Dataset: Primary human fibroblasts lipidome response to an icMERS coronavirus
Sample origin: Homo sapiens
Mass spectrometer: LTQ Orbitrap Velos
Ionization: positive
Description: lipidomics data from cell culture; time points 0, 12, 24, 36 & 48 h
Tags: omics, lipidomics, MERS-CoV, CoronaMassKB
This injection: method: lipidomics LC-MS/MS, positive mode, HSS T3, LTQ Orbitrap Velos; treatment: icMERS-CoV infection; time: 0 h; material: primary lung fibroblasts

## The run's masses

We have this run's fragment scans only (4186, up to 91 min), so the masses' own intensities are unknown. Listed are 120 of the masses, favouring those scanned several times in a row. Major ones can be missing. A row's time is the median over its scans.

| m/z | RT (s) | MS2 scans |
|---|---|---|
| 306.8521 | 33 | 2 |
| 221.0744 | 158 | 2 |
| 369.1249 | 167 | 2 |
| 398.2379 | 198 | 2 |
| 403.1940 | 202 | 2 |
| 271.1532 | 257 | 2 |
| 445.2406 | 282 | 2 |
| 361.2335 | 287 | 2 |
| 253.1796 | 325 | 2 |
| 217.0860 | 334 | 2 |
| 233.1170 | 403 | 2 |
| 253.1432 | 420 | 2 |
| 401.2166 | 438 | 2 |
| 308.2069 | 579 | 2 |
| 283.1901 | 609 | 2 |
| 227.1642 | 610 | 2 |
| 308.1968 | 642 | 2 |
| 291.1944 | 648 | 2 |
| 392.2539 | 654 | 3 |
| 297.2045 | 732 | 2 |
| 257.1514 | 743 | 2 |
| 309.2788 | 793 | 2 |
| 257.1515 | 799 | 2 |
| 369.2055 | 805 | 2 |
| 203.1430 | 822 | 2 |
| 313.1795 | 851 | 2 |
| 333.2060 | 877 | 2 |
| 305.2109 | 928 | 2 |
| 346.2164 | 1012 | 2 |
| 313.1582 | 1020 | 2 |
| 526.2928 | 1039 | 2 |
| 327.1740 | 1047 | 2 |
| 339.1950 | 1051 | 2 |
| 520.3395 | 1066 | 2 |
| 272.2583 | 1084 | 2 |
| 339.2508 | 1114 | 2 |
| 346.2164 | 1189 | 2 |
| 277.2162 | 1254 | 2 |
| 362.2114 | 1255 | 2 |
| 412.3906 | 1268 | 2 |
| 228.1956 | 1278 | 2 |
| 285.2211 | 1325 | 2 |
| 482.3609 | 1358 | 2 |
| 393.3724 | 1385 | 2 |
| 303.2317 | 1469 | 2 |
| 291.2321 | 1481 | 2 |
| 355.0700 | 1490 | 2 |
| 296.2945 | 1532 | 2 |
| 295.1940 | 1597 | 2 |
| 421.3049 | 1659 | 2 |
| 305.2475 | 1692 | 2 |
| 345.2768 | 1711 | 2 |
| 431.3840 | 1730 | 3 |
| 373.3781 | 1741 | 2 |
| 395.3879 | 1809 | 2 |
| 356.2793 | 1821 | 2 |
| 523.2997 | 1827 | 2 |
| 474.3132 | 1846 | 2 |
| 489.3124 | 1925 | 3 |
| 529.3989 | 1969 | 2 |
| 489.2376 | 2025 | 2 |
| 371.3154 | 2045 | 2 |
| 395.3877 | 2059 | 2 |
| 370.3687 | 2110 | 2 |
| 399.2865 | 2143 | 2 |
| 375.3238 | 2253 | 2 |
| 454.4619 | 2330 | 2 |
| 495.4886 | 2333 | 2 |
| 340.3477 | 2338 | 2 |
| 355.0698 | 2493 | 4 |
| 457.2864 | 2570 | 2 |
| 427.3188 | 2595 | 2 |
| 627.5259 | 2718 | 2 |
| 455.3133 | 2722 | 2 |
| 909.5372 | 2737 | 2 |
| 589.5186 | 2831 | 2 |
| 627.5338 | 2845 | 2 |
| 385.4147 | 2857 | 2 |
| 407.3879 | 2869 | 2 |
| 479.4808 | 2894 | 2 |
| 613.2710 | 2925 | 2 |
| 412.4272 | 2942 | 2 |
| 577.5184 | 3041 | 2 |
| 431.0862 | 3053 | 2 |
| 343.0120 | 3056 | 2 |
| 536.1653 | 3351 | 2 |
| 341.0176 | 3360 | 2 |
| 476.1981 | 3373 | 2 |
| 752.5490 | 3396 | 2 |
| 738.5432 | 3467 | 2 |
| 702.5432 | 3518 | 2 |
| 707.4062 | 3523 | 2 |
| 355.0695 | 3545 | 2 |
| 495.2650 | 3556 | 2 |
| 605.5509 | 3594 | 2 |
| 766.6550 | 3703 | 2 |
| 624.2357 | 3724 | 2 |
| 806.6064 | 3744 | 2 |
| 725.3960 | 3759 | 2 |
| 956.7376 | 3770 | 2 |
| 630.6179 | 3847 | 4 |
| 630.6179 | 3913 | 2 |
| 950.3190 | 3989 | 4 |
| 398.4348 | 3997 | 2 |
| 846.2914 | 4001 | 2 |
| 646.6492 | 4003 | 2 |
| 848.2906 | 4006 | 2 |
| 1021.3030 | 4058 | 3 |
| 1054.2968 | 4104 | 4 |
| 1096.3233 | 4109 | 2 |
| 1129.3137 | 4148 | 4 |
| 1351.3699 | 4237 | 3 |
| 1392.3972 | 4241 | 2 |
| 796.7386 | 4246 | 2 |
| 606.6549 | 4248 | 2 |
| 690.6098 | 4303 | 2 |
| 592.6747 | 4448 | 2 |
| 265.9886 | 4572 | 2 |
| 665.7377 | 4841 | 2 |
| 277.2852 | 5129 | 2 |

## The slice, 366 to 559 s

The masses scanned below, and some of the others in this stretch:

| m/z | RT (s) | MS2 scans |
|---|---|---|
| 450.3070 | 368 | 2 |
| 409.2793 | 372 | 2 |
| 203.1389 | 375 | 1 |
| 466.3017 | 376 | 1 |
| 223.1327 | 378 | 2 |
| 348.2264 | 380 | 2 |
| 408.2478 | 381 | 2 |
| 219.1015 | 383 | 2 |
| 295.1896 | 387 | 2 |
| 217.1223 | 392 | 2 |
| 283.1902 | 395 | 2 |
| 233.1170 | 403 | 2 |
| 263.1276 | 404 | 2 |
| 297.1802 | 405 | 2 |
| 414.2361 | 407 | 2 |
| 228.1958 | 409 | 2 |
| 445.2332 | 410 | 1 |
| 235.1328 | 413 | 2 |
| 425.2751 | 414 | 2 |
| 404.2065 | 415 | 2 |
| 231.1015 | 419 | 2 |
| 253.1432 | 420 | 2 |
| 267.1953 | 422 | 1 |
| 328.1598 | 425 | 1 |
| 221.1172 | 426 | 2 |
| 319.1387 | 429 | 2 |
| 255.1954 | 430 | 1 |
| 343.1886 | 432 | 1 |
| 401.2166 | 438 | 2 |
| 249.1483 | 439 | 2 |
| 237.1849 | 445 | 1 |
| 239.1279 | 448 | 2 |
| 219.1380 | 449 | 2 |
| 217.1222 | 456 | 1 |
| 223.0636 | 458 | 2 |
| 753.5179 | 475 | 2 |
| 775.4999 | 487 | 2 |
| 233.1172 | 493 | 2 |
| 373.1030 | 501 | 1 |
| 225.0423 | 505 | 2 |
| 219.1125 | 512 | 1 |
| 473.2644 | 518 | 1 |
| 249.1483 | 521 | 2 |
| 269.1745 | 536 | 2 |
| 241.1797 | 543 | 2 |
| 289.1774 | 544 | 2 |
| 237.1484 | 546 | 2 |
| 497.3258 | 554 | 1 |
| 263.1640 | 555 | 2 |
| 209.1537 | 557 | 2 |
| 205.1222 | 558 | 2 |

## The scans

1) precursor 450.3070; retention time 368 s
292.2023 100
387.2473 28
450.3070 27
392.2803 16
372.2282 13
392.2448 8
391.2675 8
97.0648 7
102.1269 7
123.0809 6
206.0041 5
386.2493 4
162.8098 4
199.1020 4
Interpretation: Low-mass fragments fit 123.0809 C8H11O+, 97.0648 C6H9O+.

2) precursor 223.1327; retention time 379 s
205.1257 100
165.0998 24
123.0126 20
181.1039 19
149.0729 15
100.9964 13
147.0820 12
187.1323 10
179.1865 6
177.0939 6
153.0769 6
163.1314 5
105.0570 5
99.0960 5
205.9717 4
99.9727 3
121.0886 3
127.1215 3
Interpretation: Best ion formula, uncertain: C13H19O3+.

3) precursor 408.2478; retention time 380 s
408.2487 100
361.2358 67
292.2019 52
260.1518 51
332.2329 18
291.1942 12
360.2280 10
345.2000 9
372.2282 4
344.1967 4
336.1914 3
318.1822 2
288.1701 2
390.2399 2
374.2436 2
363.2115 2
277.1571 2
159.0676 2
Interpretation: Formula candidates: C21H34N3O5+, score 0.61. The first would be C21H33N3O5 as [M+H]+. If C21H34N3O5+: fragment formulas: 372.2282 C21H30N3O3+, 360.2280 C20H30N3O3+, 344.1967 C19H26N3O3+, 336.1914 C17H26N3O4+, 332.2329 C19H30N3O2+, 292.2019 C16H26N3O2+.

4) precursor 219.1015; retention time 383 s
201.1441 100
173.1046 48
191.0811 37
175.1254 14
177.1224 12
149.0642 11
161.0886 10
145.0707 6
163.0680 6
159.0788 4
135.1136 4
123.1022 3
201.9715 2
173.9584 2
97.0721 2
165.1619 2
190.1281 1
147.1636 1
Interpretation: The ion is C13H15O3+. This scan alone may not settle the call. Much of the strong signal is not assigned to this ion.

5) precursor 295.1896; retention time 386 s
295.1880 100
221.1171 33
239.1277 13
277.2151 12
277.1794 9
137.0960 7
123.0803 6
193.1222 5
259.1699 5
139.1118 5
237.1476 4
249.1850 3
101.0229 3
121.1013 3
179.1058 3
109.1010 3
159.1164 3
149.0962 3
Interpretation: Losses from the precursor: H2O to 277.1794, CH2O2 to 249.1850, C4H8 to 239.1277. Low-mass fragments fit 159.1164 C12H15+, 149.0962 C10H13O+, 139.1118 C9H15O+, 137.0960 C9H13O+, 123.0803 C8H11O+, 121.1013 C9H13+, 109.1010 C8H13+, 101.0229 C4H5O3+.

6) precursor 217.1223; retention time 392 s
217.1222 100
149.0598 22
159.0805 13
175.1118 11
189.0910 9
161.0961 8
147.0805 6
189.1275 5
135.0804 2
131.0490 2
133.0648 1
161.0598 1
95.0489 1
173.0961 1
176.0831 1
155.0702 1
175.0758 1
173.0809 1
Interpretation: The ion is C14H17O2+.
Annotated peaks:
  m/z 95.0489 C6H7O+
  m/z 131.0490 C9H7O+
  m/z 133.0648 C9H9O+
  m/z 135.0804 C9H11O+
  m/z 147.0805 C10H11O+
  m/z 149.0598 C9H9O2+
  m/z 159.0805 C11H11O+
  m/z 161.0598 C10H9O2+
  m/z 161.0961 C11H13O+
  m/z 173.0961 C12H13O+
  m/z 175.0758 C11H11O2+
  m/z 175.1118 C12H15O+
  m/z 189.0910 C12H13O2+
  m/z 189.1275 C13H17O+
  m/z 217.1222 C14H17O2+ (precursor)

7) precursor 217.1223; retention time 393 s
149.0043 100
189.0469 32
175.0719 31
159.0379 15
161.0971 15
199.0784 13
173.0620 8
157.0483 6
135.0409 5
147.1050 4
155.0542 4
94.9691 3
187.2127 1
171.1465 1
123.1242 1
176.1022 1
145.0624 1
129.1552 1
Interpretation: The ion is C14H17O2+. This scan alone may not settle the call. Much of the strong signal is not assigned to this ion.

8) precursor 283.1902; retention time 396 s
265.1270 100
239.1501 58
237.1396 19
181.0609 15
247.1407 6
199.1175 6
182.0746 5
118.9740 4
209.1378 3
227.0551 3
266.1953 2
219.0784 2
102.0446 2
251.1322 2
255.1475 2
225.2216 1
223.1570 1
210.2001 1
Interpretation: Best ion formula, uncertain: C16H27O4+. This scan alone may not settle the call. Much of the strong signal is not assigned to this ion.

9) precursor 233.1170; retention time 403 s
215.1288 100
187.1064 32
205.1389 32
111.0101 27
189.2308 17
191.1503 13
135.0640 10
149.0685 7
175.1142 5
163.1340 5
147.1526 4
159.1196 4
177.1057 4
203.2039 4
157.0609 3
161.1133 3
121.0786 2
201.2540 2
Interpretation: The ion is C14H17O3+. This scan alone may not settle the call. Much of the strong signal is not assigned to this ion.

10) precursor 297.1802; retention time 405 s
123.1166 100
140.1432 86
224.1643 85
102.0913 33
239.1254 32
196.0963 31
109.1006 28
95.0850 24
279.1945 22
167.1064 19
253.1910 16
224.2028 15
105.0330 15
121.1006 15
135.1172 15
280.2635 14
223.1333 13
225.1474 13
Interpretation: Losses from the precursor: CO2 to 253.1910. Low-mass fragments fit 140.1432 C9H18N+, 135.1172 C10H15+, 123.1166 C9H15+, 121.1006 C9H13+, 109.1006 C8H13+, 102.0913 C5H12NO+, 95.0850 C7H11+. Formula candidates: C15H25N2O4+, score 0.34.

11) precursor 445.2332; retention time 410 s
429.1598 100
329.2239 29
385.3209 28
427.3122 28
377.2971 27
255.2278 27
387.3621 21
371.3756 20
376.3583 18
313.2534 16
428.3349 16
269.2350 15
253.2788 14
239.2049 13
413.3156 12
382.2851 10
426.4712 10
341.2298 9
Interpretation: Best ion formula, uncertain: C24H33N2O6+. Another ion of the same compound would help confirm this. Much of the strong signal is not assigned to this ion.

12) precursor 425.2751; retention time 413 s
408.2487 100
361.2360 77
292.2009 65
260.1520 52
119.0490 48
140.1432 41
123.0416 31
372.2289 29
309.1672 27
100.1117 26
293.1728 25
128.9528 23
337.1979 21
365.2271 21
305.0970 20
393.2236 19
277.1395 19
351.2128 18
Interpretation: Losses from the precursor: NH3 to 408.2487. Formula candidates: C21H37N4O5+, score 0.85. If C21H37N4O5+: fragment formulas: 408.2487 C21H34N3O5+, 372.2289 C21H30N3O3+, 292.2009 C16H26N3O2+, 140.1432 C9H18N+, 119.0490 C8H7O+, 100.1117 C6H14N+.

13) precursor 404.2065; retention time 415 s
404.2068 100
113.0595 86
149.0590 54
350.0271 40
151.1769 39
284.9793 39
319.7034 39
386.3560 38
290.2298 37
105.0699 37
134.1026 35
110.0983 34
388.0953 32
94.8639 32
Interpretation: Best ion formula, uncertain: C22H30NO6+.

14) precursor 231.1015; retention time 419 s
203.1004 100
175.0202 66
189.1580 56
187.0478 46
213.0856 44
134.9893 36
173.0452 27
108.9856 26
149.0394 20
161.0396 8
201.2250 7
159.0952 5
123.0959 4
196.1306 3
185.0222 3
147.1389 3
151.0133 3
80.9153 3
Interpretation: Best ion formula, uncertain: C14H15O3+. This scan alone may not settle the call. Much of the strong signal is not assigned to this ion.

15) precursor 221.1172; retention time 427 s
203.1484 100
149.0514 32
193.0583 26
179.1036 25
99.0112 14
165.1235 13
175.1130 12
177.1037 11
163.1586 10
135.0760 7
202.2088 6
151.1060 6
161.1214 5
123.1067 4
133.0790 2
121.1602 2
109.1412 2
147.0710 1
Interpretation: The ion is C13H17O3+. This scan alone may not settle the call. Much of the strong signal is not assigned to this ion.

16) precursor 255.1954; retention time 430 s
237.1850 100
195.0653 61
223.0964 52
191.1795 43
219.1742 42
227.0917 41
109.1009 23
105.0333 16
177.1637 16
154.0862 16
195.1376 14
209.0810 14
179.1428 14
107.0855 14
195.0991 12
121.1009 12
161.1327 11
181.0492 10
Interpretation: Ion C15H27O3+, likely [M+H]+ of C15H26O3; structure open.
Annotated peaks:
  m/z 105.0333 C7H5O+
  m/z 107.0855 C8H11+
  m/z 109.1009 C8H13+
  m/z 121.1009 C9H13+
  m/z 161.1327 C12H17+
  m/z 177.1637 C13H21+
  m/z 179.1428 C12H19O+
  m/z 191.1795 C14H23+
  m/z 195.1376 C12H19O2+
  m/z 219.1742 C15H23O+
  m/z 237.1850 C15H25O2+

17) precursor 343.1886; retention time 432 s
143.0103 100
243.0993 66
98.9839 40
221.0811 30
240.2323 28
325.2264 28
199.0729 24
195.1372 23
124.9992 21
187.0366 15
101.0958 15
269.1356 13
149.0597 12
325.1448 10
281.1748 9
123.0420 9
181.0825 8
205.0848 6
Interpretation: Ion C14H32O7P+, likely [M+H]+ of C14H31O7P; structure open.
Candidates for C14H31O7P [M+H]+, with the chance of each:
  bis(2-butoxyethyl) 2-hydroxyethyl phosphate, CCCCOCCOP(=O)(OCCO)OCCOCCCC, p=0.06
  1-butoxyethyl bis(1-ethoxyethyl) phosphate, CCCCOC(C)OP(=O)(OC(C)OCC)OC(C)OCC, p=0.04
  something else, p=0.90
Annotated peaks:
  m/z 98.9839 H4O4P+
  m/z 101.0958 C6H13O+
  m/z 124.9992 C2H6O4P+
  m/z 143.0103 C2H8O5P+
  m/z 149.0597 C9H9O2+
  m/z 187.0366 C4H12O6P+
  m/z 195.1372 C12H19O2+
  m/z 199.0729 C6H16O5P+
  m/z 243.0993 C8H20O6P+

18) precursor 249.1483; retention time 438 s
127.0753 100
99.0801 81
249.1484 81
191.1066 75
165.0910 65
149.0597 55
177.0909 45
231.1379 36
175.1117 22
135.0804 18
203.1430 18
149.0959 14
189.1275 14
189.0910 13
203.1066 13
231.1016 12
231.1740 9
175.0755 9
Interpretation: The ion is C15H21O3+.
Annotated peaks:
  m/z 99.0801 C6H11O+
  m/z 127.0753 C7H11O2+
  m/z 135.0804 C9H11O+
  m/z 149.0597 C9H9O2+
  m/z 149.0959 C10H13O+
  m/z 165.0910 C10H13O2+
  m/z 175.0755 C11H11O2+
  m/z 175.1117 C12H15O+
  m/z 177.0909 C11H13O2+
  m/z 189.0910 C12H13O2+
  m/z 189.1275 C13H17O+
  m/z 191.1066 C12H15O2+
  m/z 203.1066 C13H15O2+
  m/z 203.1430 C14H19O+
  m/z 231.1379 C15H19O2+
  m/z 249.1484 C15H21O3+ (precursor)

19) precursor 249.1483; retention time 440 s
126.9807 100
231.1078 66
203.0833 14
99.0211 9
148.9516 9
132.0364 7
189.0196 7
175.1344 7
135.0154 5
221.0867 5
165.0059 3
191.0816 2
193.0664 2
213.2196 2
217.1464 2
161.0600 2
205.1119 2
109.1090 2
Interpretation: The ion is C15H21O3+. This scan alone may not settle the call. Much of the strong signal is not assigned to this ion.

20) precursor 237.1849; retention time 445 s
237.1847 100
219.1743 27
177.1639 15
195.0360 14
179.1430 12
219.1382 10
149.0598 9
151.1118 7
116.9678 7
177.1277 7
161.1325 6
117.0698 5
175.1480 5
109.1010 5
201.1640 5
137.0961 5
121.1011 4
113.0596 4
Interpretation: Ion C15H25O2+, likely [M+H]+ of C15H24O2; structure open.
Candidates for C15H24O2 [M+H]+, with the chance of each:
  Isoacoron, CC1CCC2(CC1=O)C(C)CC(=O)C2C(C)C, p=0.21
  something else, p=0.79
Annotated peaks:
  m/z 109.1010 C8H13+
  m/z 113.0596 C6H9O2+
  m/z 117.0698 C9H9+
  m/z 121.1011 C9H13+
  m/z 137.0961 C9H13O+
  m/z 151.1118 C10H15O+
  m/z 161.1325 C12H17+
  m/z 175.1480 C13H19+
  m/z 177.1277 C12H17O+
  m/z 177.1639 C13H21+
  m/z 179.1430 C12H19O+
  m/z 201.1640 C15H21+
  m/z 219.1743 C15H23O+
  m/z 237.1847 C15H25O2+ (precursor)

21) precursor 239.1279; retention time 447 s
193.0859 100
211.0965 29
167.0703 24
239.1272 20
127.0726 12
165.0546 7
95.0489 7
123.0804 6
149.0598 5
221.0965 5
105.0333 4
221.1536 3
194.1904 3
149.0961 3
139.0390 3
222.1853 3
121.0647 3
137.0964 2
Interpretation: Ion C13H19O4+, likely [M+H]+ of C13H18O4; structure open.
Annotated peaks:
  m/z 95.0489 C6H7O+
  m/z 105.0333 C7H5O+
  m/z 123.0804 C8H11O+
  m/z 149.0598 C9H9O2+
  m/z 165.0546 C9H9O3+
  m/z 167.0703 C9H11O3+
  m/z 193.0859 C11H13O3+
  m/z 211.0965 C11H15O4+
  m/z 239.1272 C13H19O4+ (precursor)

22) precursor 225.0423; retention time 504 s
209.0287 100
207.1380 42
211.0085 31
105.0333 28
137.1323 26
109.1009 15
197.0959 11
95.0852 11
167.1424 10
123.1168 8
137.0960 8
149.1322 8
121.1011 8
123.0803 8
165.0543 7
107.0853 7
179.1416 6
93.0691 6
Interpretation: No confident match or formula.

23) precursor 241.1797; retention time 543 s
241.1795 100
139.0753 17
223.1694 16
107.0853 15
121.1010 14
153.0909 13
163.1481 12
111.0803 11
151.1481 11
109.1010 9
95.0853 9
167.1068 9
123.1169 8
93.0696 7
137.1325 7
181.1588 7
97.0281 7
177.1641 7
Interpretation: The ion is C14H25O3+.
Annotated peaks:
  m/z 93.0696 C7H9+
  m/z 95.0853 C7H11+
  m/z 97.0281 C5H5O2+
  m/z 107.0853 C8H11+
  m/z 109.1010 C8H13+
  m/z 111.0803 C7H11O+
  m/z 121.1010 C9H13+
  m/z 123.1169 C9H15+
  m/z 137.1325 C10H17+
  m/z 139.0753 C8H11O2+
  m/z 151.1481 C11H19+
  m/z 153.0909 C9H13O2+
  m/z 163.1481 C12H19+
  m/z 167.1068 C10H15O2+
  m/z 177.1641 C13H21+
  m/z 181.1588 C12H21O+
  m/z 223.1694 C14H23O2+
  m/z 241.1795 C14H25O3+ (precursor)

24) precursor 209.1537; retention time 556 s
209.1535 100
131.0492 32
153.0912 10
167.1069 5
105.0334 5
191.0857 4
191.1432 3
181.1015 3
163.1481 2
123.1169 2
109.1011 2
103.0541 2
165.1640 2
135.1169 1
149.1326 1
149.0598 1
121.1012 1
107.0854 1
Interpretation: Ion C13H21O2+, likely [M+H]+ of C13H20O2; structure open.

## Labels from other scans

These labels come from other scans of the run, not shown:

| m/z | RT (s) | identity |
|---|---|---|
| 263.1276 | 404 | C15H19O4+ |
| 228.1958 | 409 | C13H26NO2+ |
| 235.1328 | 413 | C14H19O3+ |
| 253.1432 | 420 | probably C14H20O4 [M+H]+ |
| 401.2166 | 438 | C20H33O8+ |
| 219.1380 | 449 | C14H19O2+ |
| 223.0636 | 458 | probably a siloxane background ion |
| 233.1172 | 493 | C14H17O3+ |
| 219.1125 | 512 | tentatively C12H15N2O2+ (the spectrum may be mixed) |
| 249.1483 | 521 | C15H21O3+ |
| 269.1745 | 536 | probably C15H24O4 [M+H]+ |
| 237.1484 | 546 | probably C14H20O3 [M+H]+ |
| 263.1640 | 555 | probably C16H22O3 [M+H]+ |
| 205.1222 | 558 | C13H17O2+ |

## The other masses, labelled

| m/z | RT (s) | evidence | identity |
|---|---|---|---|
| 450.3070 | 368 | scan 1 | unassigned |
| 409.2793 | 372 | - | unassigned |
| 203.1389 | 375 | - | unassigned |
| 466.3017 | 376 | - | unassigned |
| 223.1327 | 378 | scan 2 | tentatively C13H19O3+ |
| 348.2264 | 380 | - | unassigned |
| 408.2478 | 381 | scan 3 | unassigned |
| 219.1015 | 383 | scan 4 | probably C13H15O3+ (the spectrum may be mixed) |
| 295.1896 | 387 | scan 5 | unassigned |
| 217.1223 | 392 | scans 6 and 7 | C14H17O2+ |
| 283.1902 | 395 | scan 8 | tentatively C16H27O4+ (the spectrum may be mixed) |
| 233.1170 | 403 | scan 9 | probably C14H17O3+ (the spectrum may be mixed) |
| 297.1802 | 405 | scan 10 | unassigned |
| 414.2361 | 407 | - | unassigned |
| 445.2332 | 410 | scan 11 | tentatively C24H33N2O6+ (the spectrum may be mixed) |
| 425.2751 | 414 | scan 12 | unassigned |
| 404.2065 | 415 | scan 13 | tentatively C22H30NO6+ |
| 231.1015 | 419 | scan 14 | tentatively C14H15O3+ (the spectrum may be mixed) |
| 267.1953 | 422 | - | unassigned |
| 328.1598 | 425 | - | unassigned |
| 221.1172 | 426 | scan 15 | probably C13H17O3+ (the spectrum may be mixed) |
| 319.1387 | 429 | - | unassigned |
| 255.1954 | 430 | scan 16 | probably C15H26O3 [M+H]+ |
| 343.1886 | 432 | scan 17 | probably C14H31O7P [M+H]+ |
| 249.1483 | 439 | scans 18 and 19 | C15H21O3+ |
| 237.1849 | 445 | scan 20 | probably C15H24O2 [M+H]+ |
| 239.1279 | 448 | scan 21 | probably C13H18O4 [M+H]+ |
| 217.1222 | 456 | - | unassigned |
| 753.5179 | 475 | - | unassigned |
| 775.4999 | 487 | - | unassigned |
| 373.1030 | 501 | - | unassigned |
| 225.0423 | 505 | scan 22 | unassigned |
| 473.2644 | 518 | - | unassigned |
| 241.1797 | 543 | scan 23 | C14H25O3+ |
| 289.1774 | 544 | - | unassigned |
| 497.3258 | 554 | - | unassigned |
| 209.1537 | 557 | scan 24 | probably C13H20O2 [M+H]+ |